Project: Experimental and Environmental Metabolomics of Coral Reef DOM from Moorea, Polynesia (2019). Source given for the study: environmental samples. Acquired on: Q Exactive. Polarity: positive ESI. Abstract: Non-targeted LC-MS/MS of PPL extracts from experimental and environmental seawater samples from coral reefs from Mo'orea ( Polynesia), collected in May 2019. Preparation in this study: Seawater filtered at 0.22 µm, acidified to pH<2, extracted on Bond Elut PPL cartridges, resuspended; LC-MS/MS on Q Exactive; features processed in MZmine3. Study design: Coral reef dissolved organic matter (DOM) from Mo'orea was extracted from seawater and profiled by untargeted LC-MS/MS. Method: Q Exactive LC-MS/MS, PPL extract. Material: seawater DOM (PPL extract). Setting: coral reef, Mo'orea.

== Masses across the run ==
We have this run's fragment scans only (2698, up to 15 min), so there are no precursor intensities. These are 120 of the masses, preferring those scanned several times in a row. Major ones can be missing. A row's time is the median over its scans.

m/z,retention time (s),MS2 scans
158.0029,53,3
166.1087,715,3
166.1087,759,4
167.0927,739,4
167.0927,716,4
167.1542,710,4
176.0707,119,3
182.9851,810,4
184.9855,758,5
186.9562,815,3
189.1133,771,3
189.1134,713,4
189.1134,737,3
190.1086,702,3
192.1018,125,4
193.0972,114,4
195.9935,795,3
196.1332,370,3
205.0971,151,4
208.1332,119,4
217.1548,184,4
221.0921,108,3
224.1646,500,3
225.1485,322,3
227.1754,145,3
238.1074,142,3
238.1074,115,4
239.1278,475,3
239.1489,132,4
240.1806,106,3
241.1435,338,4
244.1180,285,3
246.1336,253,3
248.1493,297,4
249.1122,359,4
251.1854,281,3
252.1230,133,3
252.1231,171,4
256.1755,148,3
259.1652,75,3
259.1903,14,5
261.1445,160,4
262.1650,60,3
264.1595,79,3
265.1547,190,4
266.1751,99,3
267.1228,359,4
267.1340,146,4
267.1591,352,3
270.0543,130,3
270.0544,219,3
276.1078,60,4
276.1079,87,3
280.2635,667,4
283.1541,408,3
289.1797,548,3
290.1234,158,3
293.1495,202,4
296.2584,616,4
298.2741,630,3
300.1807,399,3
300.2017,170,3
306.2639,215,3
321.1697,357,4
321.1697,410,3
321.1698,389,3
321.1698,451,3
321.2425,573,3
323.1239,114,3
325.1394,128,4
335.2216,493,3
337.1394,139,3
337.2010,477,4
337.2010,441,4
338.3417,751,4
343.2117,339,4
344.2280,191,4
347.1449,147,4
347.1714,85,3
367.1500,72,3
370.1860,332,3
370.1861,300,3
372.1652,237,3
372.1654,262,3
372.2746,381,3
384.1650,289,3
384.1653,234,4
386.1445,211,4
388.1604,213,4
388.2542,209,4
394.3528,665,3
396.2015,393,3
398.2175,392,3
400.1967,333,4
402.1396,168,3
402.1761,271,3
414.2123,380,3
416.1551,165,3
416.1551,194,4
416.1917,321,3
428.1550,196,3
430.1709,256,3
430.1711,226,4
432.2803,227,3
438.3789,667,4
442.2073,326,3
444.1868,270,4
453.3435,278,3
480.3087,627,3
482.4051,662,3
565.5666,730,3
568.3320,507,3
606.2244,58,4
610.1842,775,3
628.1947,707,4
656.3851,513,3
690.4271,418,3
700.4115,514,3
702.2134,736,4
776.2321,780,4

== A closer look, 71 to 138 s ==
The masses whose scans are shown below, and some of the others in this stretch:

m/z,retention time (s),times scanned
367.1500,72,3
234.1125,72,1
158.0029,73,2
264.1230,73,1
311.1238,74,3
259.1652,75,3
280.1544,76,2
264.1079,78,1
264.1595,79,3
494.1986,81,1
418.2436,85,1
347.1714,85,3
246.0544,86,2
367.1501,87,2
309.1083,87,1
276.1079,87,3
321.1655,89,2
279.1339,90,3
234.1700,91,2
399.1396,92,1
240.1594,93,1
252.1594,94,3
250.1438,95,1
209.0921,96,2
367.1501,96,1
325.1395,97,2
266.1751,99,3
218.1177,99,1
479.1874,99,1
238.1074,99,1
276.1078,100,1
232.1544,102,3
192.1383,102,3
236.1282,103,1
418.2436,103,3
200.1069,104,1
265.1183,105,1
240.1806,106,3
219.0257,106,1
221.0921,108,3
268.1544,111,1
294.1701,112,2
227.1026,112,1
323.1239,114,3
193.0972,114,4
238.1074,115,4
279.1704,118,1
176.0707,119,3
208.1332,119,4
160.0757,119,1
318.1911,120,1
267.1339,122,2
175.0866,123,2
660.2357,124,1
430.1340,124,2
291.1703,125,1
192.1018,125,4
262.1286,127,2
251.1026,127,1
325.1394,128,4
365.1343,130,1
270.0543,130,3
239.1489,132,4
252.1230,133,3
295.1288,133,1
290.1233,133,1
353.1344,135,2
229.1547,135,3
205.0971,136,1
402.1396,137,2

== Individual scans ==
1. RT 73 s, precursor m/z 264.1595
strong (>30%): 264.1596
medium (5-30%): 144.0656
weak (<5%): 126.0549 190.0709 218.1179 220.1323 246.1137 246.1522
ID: Ion formula C15H22NO3+; adduct and structure open.
Assigned peaks: 144.0656 C6H10NO3+ | 218.1179 C13H16NO2+ loss of C2H6O | 264.1596 precursor

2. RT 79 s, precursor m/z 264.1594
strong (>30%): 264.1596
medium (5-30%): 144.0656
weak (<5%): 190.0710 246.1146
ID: Ion formula C15H22NO3+; adduct and structure open.
Assigned peaks: 144.0656 C6H10NO3+ | 264.1596 precursor

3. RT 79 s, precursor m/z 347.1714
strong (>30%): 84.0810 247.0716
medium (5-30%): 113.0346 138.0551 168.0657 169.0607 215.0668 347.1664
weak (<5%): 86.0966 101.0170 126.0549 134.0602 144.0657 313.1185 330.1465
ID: C17H23N4O4+; most likely C17H22N4O4 as [M+H]+. No structure assigned.
Assigned peaks: 84.0810 C5H10N+ | 113.0346 C4H5N2O2+ | 134.0602 C8H8NO+ | 138.0551 C7H8NO2+ | 144.0657 C6H10NO3+ | 168.0657 C8H10NO3+ | 169.0607 C7H9N2O3+ | 247.0716 C12H11N2O4+
Chance of each structure for C17H22N4O4 [M+H]+: Chromophore (lys-tyr-gly), NCCCCC(N)C1=NC(=Cc2ccc(O)cc2)C(=O)N1CC(=O)O: 0.41 | other: 0.59

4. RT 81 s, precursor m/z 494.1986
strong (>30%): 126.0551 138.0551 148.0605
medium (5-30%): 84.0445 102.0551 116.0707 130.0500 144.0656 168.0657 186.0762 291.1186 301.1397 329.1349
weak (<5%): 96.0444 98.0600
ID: [M+H]+ of C19H31N3O12; a weak lead is CC(=O)NC1C(O)OC(CO)C(O)C1OC(C)C(=O)NC(C)C(=O)NC(CCC(=O)O)C(=O)O or something close to it.
Assigned peaks: 84.0445 C4H6NO+ | 96.0444 C5H6NO+ | 98.0600 C5H8NO+ | 102.0551 C4H8NO2+ | 116.0707 C5H10NO2+ | 126.0551 C6H8NO2+ | 130.0500 C5H8NO3+ | 138.0551 C7H8NO2+ | 144.0656 C6H10NO3+ | 148.0605 C5H10NO4+ | 168.0657 C8H10NO3+ | 186.0762 C8H12NO4+ | 291.1186 C11H19N2O7+ | 301.1397 C13H21N2O6+ | 329.1349 C14H21N2O7+

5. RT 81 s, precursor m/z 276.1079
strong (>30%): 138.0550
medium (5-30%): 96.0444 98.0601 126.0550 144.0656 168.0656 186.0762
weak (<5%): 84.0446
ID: Ion formula C11H18NO7+; adduct and structure open. Likely class: Organooxygen compounds.
Assigned peaks: 96.0444 C5H6NO+ | 98.0601 C5H8NO+ | 126.0550 C6H8NO2+ | 138.0550 C7H8NO2+ | 144.0656 C6H10NO3+ | 168.0656 C8H10NO3+ | 186.0762 C8H12NO4+ loss of C3H6O3

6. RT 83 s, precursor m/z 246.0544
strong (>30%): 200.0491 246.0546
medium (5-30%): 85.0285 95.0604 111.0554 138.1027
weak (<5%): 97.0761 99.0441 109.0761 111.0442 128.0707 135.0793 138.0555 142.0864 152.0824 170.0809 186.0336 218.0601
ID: Best ion formula, uncertain: C8H12N3O4S+.
Assigned peaks: 85.0285 C4H5O2+ | 95.0604 C5H7N2+ | 97.0761 C5H9N2+ | 99.0441 C5H7O2+ | 109.0761 C6H9N2+ | 111.0442 C6H7O2+ | 111.0554 C5H7N2O+ | 128.0707 C6H10NO2+ | 138.0555 C7H8NO2+ | 138.1027 C7H12N3+ | 142.0864 C7H12NO2+ | 152.0824 C7H10N3O+ loss of CH2O3S | 170.0809 C8H12NO3+ loss of N2OS | 186.0336 C6H8N3O2S+ loss of C2H4O2 | 200.0491 C7H10N3O2S+ loss of CH2O2 | 218.0601 C7H12N3O3S+ loss of CO | 246.0546 precursor

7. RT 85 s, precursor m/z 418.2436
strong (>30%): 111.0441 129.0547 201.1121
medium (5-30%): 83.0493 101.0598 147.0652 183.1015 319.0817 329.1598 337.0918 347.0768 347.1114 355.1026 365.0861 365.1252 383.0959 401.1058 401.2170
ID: Ion formula C20H36NO8+; adduct and structure open.
Assigned peaks: 83.0493 C5H7O+ | 101.0598 C5H9O2+ | 111.0441 C6H7O2+ | 129.0547 C6H9O3+ | 147.0652 C6H11O4+ | 183.1015 C10H15O3+ | 201.1121 C10H17O4+ | 329.1598 C16H25O7+ loss of C4H11NO | 401.2170 C20H33O8+ loss of NH3

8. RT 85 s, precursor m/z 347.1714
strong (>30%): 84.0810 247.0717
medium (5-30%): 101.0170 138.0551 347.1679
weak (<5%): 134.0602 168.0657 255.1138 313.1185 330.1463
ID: C17H23N4O4+; most likely C17H22N4O4 as [M+H]+. No structure assigned.
Assigned peaks: 84.0810 C5H10N+ | 138.0551 C7H8NO2+ | 247.0717 C12H11N2O4+ | 347.1679 precursor
Chance of each structure for C17H22N4O4 [M+H]+: Chromophore (lys-tyr-gly), NCCCCC(N)C1=NC(=Cc2ccc(O)cc2)C(=O)N1CC(=O)O: 0.41 | other: 0.59

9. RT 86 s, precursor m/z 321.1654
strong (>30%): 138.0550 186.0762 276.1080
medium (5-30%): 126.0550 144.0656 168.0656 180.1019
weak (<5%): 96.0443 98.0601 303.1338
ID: Ion formula C13H25N2O7+; adduct and structure open.
Assigned peaks: 98.0601 C5H8NO+ | 126.0550 C6H8NO2+ | 138.0550 C7H8NO2+ | 144.0656 C6H10NO3+ | 168.0656 C8H10NO3+ | 180.1019 C10H14NO2+ | 186.0762 C8H12NO4+ | 276.1080 C11H18NO7+ loss of C2H7N

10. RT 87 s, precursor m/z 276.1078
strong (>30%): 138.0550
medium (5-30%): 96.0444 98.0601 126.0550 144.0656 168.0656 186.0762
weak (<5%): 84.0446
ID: Ion formula C11H18NO7+; adduct and structure open. Likely class: Organooxygen compounds.
Assigned peaks: 96.0444 C5H6NO+ | 98.0601 C5H8NO+ | 126.0550 C6H8NO2+ | 138.0550 C7H8NO2+ | 144.0656 C6H10NO3+ | 168.0656 C8H10NO3+ | 186.0762 C8H12NO4+ loss of C3H6O3

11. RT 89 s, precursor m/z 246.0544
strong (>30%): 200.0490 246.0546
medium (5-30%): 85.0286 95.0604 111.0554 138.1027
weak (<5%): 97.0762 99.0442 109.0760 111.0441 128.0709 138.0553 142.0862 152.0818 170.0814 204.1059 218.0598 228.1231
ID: Best ion formula, uncertain: C8H12N3O4S+.
Assigned peaks: 85.0286 C4H5O2+ | 95.0604 C5H7N2+ | 97.0762 C5H9N2+ | 99.0442 C5H7O2+ | 109.0760 C6H9N2+ | 111.0441 C6H7O2+ | 111.0554 C5H7N2O+ | 128.0709 C6H10NO2+ | 138.0553 C7H8NO2+ | 138.1027 C7H12N3+ | 142.0862 C7H12NO2+ | 152.0818 C7H10N3O+ loss of CH2O3S | 170.0814 C8H12NO3+ loss of N2OS | 200.0490 C7H10N3O2S+ loss of CH2O2 | 218.0598 C7H12N3O3S+ loss of CO | 246.0546 precursor

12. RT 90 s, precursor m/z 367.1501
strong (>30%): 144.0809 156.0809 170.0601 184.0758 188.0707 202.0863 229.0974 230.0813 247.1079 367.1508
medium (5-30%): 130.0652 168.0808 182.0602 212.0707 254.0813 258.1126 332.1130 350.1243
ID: C17H22N2O7, [M+H]+: 1-beta-D-Glucopyranosyl-L-tryptophan or an isomer (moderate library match). NC(Cc1cn(C2OC(CO)C(O)C(O)C2O)c2ccccc12)C(=O)O.
Assigned peaks: 130.0652 C9H8N+ | 144.0809 C10H10N+ | 156.0809 C11H10N+ | 168.0808 C12H10N+ | 170.0601 C11H8NO+ | 182.0602 C12H8NO+ | 184.0758 C12H10NO+ | 188.0707 C11H10NO2+ | 202.0863 C12H12NO2+ | 229.0974 C13H13N2O2+ | 230.0813 C13H12NO3+ | 258.1126 C15H16NO3+ | 332.1130 C17H18NO6+ loss of H2O + NH3 | 367.1508 precursor

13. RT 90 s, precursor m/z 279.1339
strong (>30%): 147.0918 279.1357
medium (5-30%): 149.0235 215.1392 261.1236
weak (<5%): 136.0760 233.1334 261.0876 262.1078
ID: Ion formula C14H19N2O4+; adduct and structure open.
Assigned peaks: 147.0918 C9H11N2+ | 149.0235 C8H5O3+ | 261.1236 C14H17N2O3+ loss of H2O | 279.1357 precursor

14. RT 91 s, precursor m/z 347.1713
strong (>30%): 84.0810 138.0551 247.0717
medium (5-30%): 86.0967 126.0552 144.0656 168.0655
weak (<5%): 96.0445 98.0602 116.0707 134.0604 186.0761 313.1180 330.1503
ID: C17H23N4O4+; most likely C17H22N4O4 as [M+H]+. No structure assigned.
Assigned peaks: 84.0810 C5H10N+ | 86.0967 C5H12N+ | 126.0552 C6H8NO2+ | 138.0551 C7H8NO2+ | 144.0656 C6H10NO3+ | 168.0655 C8H10NO3+ | 247.0717 C12H11N2O4+
Chance of each structure for C17H22N4O4 [M+H]+: Chromophore (lys-tyr-gly), NCCCCC(N)C1=NC(=Cc2ccc(O)cc2)C(=O)N1CC(=O)O: 0.41 | other: 0.59

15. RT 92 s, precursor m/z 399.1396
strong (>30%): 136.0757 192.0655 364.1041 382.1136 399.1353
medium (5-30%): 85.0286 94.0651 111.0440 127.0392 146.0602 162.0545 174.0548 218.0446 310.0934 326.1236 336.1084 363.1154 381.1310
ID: C17H23N2O9+; most likely C17H22N2O9 as [M+H]+. No structure assigned. Likely class: Organooxygen compounds.
Assigned peaks: 85.0286 C4H5O2+ | 94.0651 C6H8N+ | 111.0440 C6H7O2+ | 127.0392 C6H7O3+ | 136.0757 C8H10NO+ | 146.0602 C9H8NO+ | 162.0545 C9H8NO2+ | 174.0548 C10H8NO2+ | 192.0655 C10H10NO3+ | 218.0446 C11H8NO4+ | 326.1236 C15H20NO7+ loss of C2H3NO2 | 336.1084 C16H18NO7+ loss of CH5NO2 | 382.1136 C17H20NO9+ loss of NH3 | 399.1353 precursor

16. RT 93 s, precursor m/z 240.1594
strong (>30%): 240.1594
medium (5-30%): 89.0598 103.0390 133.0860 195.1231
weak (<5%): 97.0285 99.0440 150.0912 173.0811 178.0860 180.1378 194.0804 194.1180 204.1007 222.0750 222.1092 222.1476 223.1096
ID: Ion formula C13H22NO3+; adduct and structure open. Another ion of the same compound would help confirm this.

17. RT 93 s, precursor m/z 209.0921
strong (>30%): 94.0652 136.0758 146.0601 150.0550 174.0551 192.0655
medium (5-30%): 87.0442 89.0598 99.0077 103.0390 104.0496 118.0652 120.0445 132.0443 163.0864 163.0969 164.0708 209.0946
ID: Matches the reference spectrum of Kynurenine. Formula C10H12N2O3, ion [M+H]+, structure Nc1ccccc1C(=O)CC(N)C(=O)O.
Assigned peaks: 94.0652 C6H8N+ (*c1ccccc1N) | 99.0077 C4H3O3+ | 104.0496 C7H6N+ | 118.0652 C8H8N+ loss of C2H5NO3 | 120.0445 C7H6NO+ (*C(=O)c1ccccc1N) | 132.0443 C8H6NO+ loss of C2H7NO2 | 136.0758 C8H10NO+ (*CC(=O)c1ccccc1N) | 146.0601 C9H8NO+ loss of CH5NO2 | 150.0550 C8H8NO2+ loss of C2H5NO | 163.0864 C9H11N2O+ loss of CH2O2 | 164.0708 C9H10NO2+ loss of CH3NO | 174.0551 C10H8NO2+ loss of H2O + NH3 | 192.0655 C10H10NO3+ loss of NH3 | 209.0946 precursor

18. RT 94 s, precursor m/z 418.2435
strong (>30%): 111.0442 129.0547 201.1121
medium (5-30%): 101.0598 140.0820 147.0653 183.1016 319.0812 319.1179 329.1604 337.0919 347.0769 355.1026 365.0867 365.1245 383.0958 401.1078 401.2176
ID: Ion formula C20H36NO8+; adduct and structure open.
Assigned peaks: 101.0598 C5H9O2+ | 111.0442 C6H7O2+ | 129.0547 C6H9O3+ | 147.0653 C6H11O4+ | 183.1016 C10H15O3+ | 201.1121 C10H17O4+ | 329.1604 C16H25O7+ loss of C4H11NO | 401.2176 C20H33O8+ loss of NH3

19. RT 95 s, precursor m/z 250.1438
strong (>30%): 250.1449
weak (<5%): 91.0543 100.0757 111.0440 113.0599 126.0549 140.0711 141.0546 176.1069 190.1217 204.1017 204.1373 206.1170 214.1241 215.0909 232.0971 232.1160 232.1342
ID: Ion formula C14H20NO3+; adduct and structure open.
Assigned peaks: 91.0543 C7H7+ | 100.0757 C5H10NO+ | 111.0440 C6H7O2+ | 113.0599 C6H9O2+ | 126.0549 C6H8NO2+ | 140.0711 C7H10NO2+ | 141.0546 C7H9O3+ | 176.1069 C11H14NO+ loss of C3H6O2 | 190.1217 C12H16NO+ loss of C2H4O2 | 204.1017 C12H14NO2+ loss of C2H6O | 206.1170 C12H16NO2+ loss of C2H4O | 232.1342 C14H18NO2+ loss of H2O | 250.1449 precursor

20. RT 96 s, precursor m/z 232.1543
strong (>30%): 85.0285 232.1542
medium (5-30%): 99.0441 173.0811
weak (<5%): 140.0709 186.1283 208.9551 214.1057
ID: Lipid: CAR 4:0 (C11H21NO4, [M+H]+).
Assigned peaks: 85.0285 C4H5O2+ | 99.0441 C5H7O2+ | 173.0811 C8H13O4+ loss of C3H9N | 232.1542 precursor

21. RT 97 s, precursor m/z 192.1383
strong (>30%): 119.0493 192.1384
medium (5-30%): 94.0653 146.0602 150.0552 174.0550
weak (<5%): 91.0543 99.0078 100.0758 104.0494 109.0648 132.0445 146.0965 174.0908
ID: Ion formula C12H18NO+; adduct and structure open. Likely class: Benzene and substituted derivatives.
Assigned peaks: 91.0543 C7H7+ | 94.0653 C6H8N+ loss of C6H10O | 100.0758 C5H10NO+ loss of C7H8 | 104.0494 C7H6N+ loss of C5H12O | 119.0493 C8H7O+ loss of C4H11N | 146.0965 C10H12N+ loss of C2H6O | 192.1384 precursor

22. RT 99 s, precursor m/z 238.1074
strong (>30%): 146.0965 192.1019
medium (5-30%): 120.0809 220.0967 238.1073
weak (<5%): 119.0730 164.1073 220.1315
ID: C12H16NO4+; most likely C12H15NO4 as [M+H]+. No structure assigned. Likely class: Carboxylic acids and derivatives.
Assigned peaks: 120.0809 C8H10N+ | 146.0965 C10H12N+ loss of C2H4O4 | 192.1019 C11H14NO2+ loss of CH2O2 | 220.0967 C12H14NO3+ loss of H2O | 238.1073 precursor

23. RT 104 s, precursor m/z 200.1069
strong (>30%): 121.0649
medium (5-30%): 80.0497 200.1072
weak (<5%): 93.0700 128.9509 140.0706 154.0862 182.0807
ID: Ion formula C13H14NO+; adduct and structure open.
Assigned peaks: 80.0497 C5H6N+ | 93.0700 C7H9+ | 121.0649 C8H9O+ loss of C5H5N | 200.1072 precursor
Chance of each structure: 4-(2-pyridin-1-ium-1-ylethyl)phenolate, [O-]c1ccc(CC[n+]2ccccc2)cc1 as [M]+: 0.49 | 2-(2-pyridin-1-ium-1-ylethyl)phenol, Oc1ccccc1CC[n+]1ccccc1 as [M]+: 0.07 | other: 0.44

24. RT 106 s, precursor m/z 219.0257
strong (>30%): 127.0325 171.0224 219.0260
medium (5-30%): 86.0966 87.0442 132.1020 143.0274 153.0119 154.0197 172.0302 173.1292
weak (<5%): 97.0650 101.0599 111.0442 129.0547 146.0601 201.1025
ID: C7H11N2O2S2+; most likely C7H10N2O2S2 as [M+H]+. No structure assigned.
Assigned peaks: 87.0442 C4H7O2+ | 101.0599 C5H9O2+ | 127.0325 C5H7N2S+ loss of C2H4O2S | 143.0274 C5H7N2OS+ loss of C2H4OS | 153.0119 C6H5N2OS+ | 171.0224 C6H7N2O2S+ loss of CH4S | 172.0302 C6H8N2O2S+• | 219.0260 precursor

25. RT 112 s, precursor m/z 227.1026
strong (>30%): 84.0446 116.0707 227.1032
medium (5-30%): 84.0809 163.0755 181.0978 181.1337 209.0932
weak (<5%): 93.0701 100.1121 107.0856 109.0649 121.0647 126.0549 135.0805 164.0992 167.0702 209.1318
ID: C10H15N2O4+; most likely C10H14N2O4 as [M+H]+. No structure assigned.
Assigned peaks: 84.0446 C4H6NO+ | 84.0809 C5H10N+ | 116.0707 C5H10NO2+ | 121.0647 C8H9O+ | 126.0549 C6H8NO2+ | 135.0805 C9H11O+ loss of CH4N2O3 | 167.0702 C9H11O3+ loss of CH4N2O | 181.0978 C9H13N2O2+ loss of CH2O2 | 209.0932 C10H13N2O3+ loss of H2O | 227.1032 precursor

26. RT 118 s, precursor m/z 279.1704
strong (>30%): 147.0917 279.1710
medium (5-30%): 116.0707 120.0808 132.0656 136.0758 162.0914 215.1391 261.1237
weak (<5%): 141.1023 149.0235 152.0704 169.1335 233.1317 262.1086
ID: Best ion formula, uncertain: C15H23N2O3+.
Assigned peaks: 116.0707 C5H10NO2+ | 120.0808 C8H10N+ | 132.0656 C5H10NO3+ | 136.0758 C8H10NO+ | 141.1023 C7H13N2O+ | 147.0917 C9H11N2+ | 162.0914 C10H12NO+ | 169.1335 C9H17N2O+ | 215.1391 C10H19N2O3+ loss of C5H4 | 279.1710 precursor

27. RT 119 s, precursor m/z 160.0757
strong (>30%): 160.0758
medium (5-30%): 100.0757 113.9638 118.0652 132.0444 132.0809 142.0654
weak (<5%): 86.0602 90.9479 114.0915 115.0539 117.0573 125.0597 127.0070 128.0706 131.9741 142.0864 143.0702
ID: C10H10NO+; most likely C10H9NO as [M+H]+. No structure assigned.

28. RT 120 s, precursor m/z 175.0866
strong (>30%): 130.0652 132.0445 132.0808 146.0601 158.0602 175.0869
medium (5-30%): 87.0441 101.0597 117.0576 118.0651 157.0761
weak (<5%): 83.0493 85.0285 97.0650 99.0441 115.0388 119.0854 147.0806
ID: Ion formula C10H11N2O+; adduct and structure open.
Assigned peaks: 83.0493 C5H7O+ loss of C5H4N2 | 97.0650 C6H9O+ loss of C4H2N2 | 118.0651 C8H8N+ loss of C2H3NO | 119.0854 C9H11+ loss of CN2O | 130.0652 C9H8N+ loss of CH3NO | 132.0445 C8H6NO+ loss of C2H5N | 132.0808 C9H10N+ loss of HNCO | 146.0601 C9H8NO+ loss of CH3N | 157.0761 C10H9N2+ loss of H2O | 158.0602 C10H8NO+ loss of NH3 | 175.0869 precursor

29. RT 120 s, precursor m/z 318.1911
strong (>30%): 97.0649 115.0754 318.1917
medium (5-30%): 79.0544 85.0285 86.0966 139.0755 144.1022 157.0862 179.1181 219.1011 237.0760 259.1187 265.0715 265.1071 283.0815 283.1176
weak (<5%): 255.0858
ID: Fragments are those of a acylcarnitine. Mass fits CAR 8:1;O2, C15H27NO6, as [M+H]+.
Assigned peaks: 79.0544 C6H7+ | 85.0285 C4H5O2+ | 86.0966 C5H12N+ | 97.0649 C6H9O+ | 115.0754 C6H11O2+ | 139.0755 C8H11O2+ | 144.1022 C7H14NO2+ | 157.0862 C8H13O3+ | 219.1011 C13H15O3+ | 259.1187 C12H19O6+ loss of C3H9N | 318.1917 precursor

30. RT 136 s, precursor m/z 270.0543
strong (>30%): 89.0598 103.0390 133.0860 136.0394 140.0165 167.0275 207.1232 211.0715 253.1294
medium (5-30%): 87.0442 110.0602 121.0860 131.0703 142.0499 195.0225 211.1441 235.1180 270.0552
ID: Best ion formula, uncertain: C10H12N3O4S+.
Assigned peaks: 87.0442 C4H7O2+ | 89.0598 C4H9O2+ | 103.0390 C4H7O3+ | 110.0602 C6H8NO+ | 136.0394 C7H6NO2+ | 140.0165 C6H6NOS+ | 142.0499 C6H8NO3+ | 167.0275 C7H7N2OS+ | 195.0225 C8H7N2O2S+ loss of C2H5NO2 | 211.0715 C9H11N2O4+ loss of CHNS | 270.0552 precursor

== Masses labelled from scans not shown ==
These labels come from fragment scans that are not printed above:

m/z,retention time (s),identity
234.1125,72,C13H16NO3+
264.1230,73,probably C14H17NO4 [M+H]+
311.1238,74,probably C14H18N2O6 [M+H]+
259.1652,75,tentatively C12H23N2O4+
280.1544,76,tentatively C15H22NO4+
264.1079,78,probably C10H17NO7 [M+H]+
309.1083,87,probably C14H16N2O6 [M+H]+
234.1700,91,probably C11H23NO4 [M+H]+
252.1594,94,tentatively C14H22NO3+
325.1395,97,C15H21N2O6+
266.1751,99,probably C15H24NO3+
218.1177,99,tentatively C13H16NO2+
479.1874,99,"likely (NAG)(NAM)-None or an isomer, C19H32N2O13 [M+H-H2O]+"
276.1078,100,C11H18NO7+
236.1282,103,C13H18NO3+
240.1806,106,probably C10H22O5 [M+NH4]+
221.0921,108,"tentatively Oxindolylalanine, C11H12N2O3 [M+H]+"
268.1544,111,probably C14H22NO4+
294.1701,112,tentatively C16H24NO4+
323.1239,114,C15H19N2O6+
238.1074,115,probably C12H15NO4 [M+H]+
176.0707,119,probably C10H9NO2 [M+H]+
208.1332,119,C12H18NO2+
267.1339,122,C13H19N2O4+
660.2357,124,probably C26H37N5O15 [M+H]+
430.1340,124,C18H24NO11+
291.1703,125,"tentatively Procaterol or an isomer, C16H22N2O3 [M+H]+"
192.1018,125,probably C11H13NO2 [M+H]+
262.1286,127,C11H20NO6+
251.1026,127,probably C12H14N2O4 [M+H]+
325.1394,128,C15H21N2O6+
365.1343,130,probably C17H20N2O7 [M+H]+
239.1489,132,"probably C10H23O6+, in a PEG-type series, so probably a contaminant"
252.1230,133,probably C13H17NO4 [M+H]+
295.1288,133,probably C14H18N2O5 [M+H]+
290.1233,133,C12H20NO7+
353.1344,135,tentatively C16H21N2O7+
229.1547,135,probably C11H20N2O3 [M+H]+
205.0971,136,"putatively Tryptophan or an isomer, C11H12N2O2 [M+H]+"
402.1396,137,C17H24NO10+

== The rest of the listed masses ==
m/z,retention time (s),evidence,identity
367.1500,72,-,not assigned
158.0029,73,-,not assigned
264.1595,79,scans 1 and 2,C15H22NO3+
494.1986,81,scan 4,"tentatively CC(=O)NC1C(O)OC(CO)C(O)C1OC(C)C(=O)NC(C)C(=O)NC(CCC(=O)O)C(=O)O or an isomer, C19H31N3O12 [M+H]+"
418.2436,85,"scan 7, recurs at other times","C20H36NO8+ (perhaps background, or a peak's tail)"
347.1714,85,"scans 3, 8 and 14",probably C17H22N4O4 [M+H]+
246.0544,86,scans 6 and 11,tentatively C8H12N3O4S+
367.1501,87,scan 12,"tentatively 1-beta-D-Glucopyranosyl-L-tryptophan or an isomer, C17H22N2O7 [M+H]+"
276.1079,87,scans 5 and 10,C11H18NO7+
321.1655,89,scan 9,C13H25N2O7+
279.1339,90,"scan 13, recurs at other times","C14H19N2O4+ (perhaps background, or a peak's tail)"
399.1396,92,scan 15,probably C17H22N2O9 [M+H]+
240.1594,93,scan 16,probably C13H22NO3+
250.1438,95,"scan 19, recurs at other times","C14H20NO3+ (perhaps background, or a peak's tail)"
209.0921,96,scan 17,"putatively Kynurenine, C10H12N2O3 [M+H]+"
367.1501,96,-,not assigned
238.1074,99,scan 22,probably C12H15NO4 [M+H]+
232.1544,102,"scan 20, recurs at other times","CAR 4:0, C11H21NO4 [M+H]+ (perhaps background, or a peak's tail)"
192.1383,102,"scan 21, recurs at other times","C12H18NO+ (perhaps background, or a peak's tail)"
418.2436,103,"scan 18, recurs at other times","C20H36NO8+ (perhaps background, or a peak's tail)"
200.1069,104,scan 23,C13H14NO+
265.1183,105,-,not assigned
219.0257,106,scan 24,probably C7H10N2O2S2 [M+H]+
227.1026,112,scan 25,probably C10H14N2O4 [M+H]+
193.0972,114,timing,probably [M+NH4]+ of the molecule that gives 176.0707 (C10H9NO2)
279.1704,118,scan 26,tentatively C15H23N2O3+
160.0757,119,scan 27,probably C10H9NO [M+H]+
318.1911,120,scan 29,"CAR 8:1;O2, C15H27NO6 [M+H]+"
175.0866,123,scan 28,C10H11N2O+
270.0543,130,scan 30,tentatively C10H12N3O4S+

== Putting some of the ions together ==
- At 119 s, 2 masses probably come from one molecule, C10H9NO2: 176.0707 [M+H]+ and 193.0972 [M+NH4]+.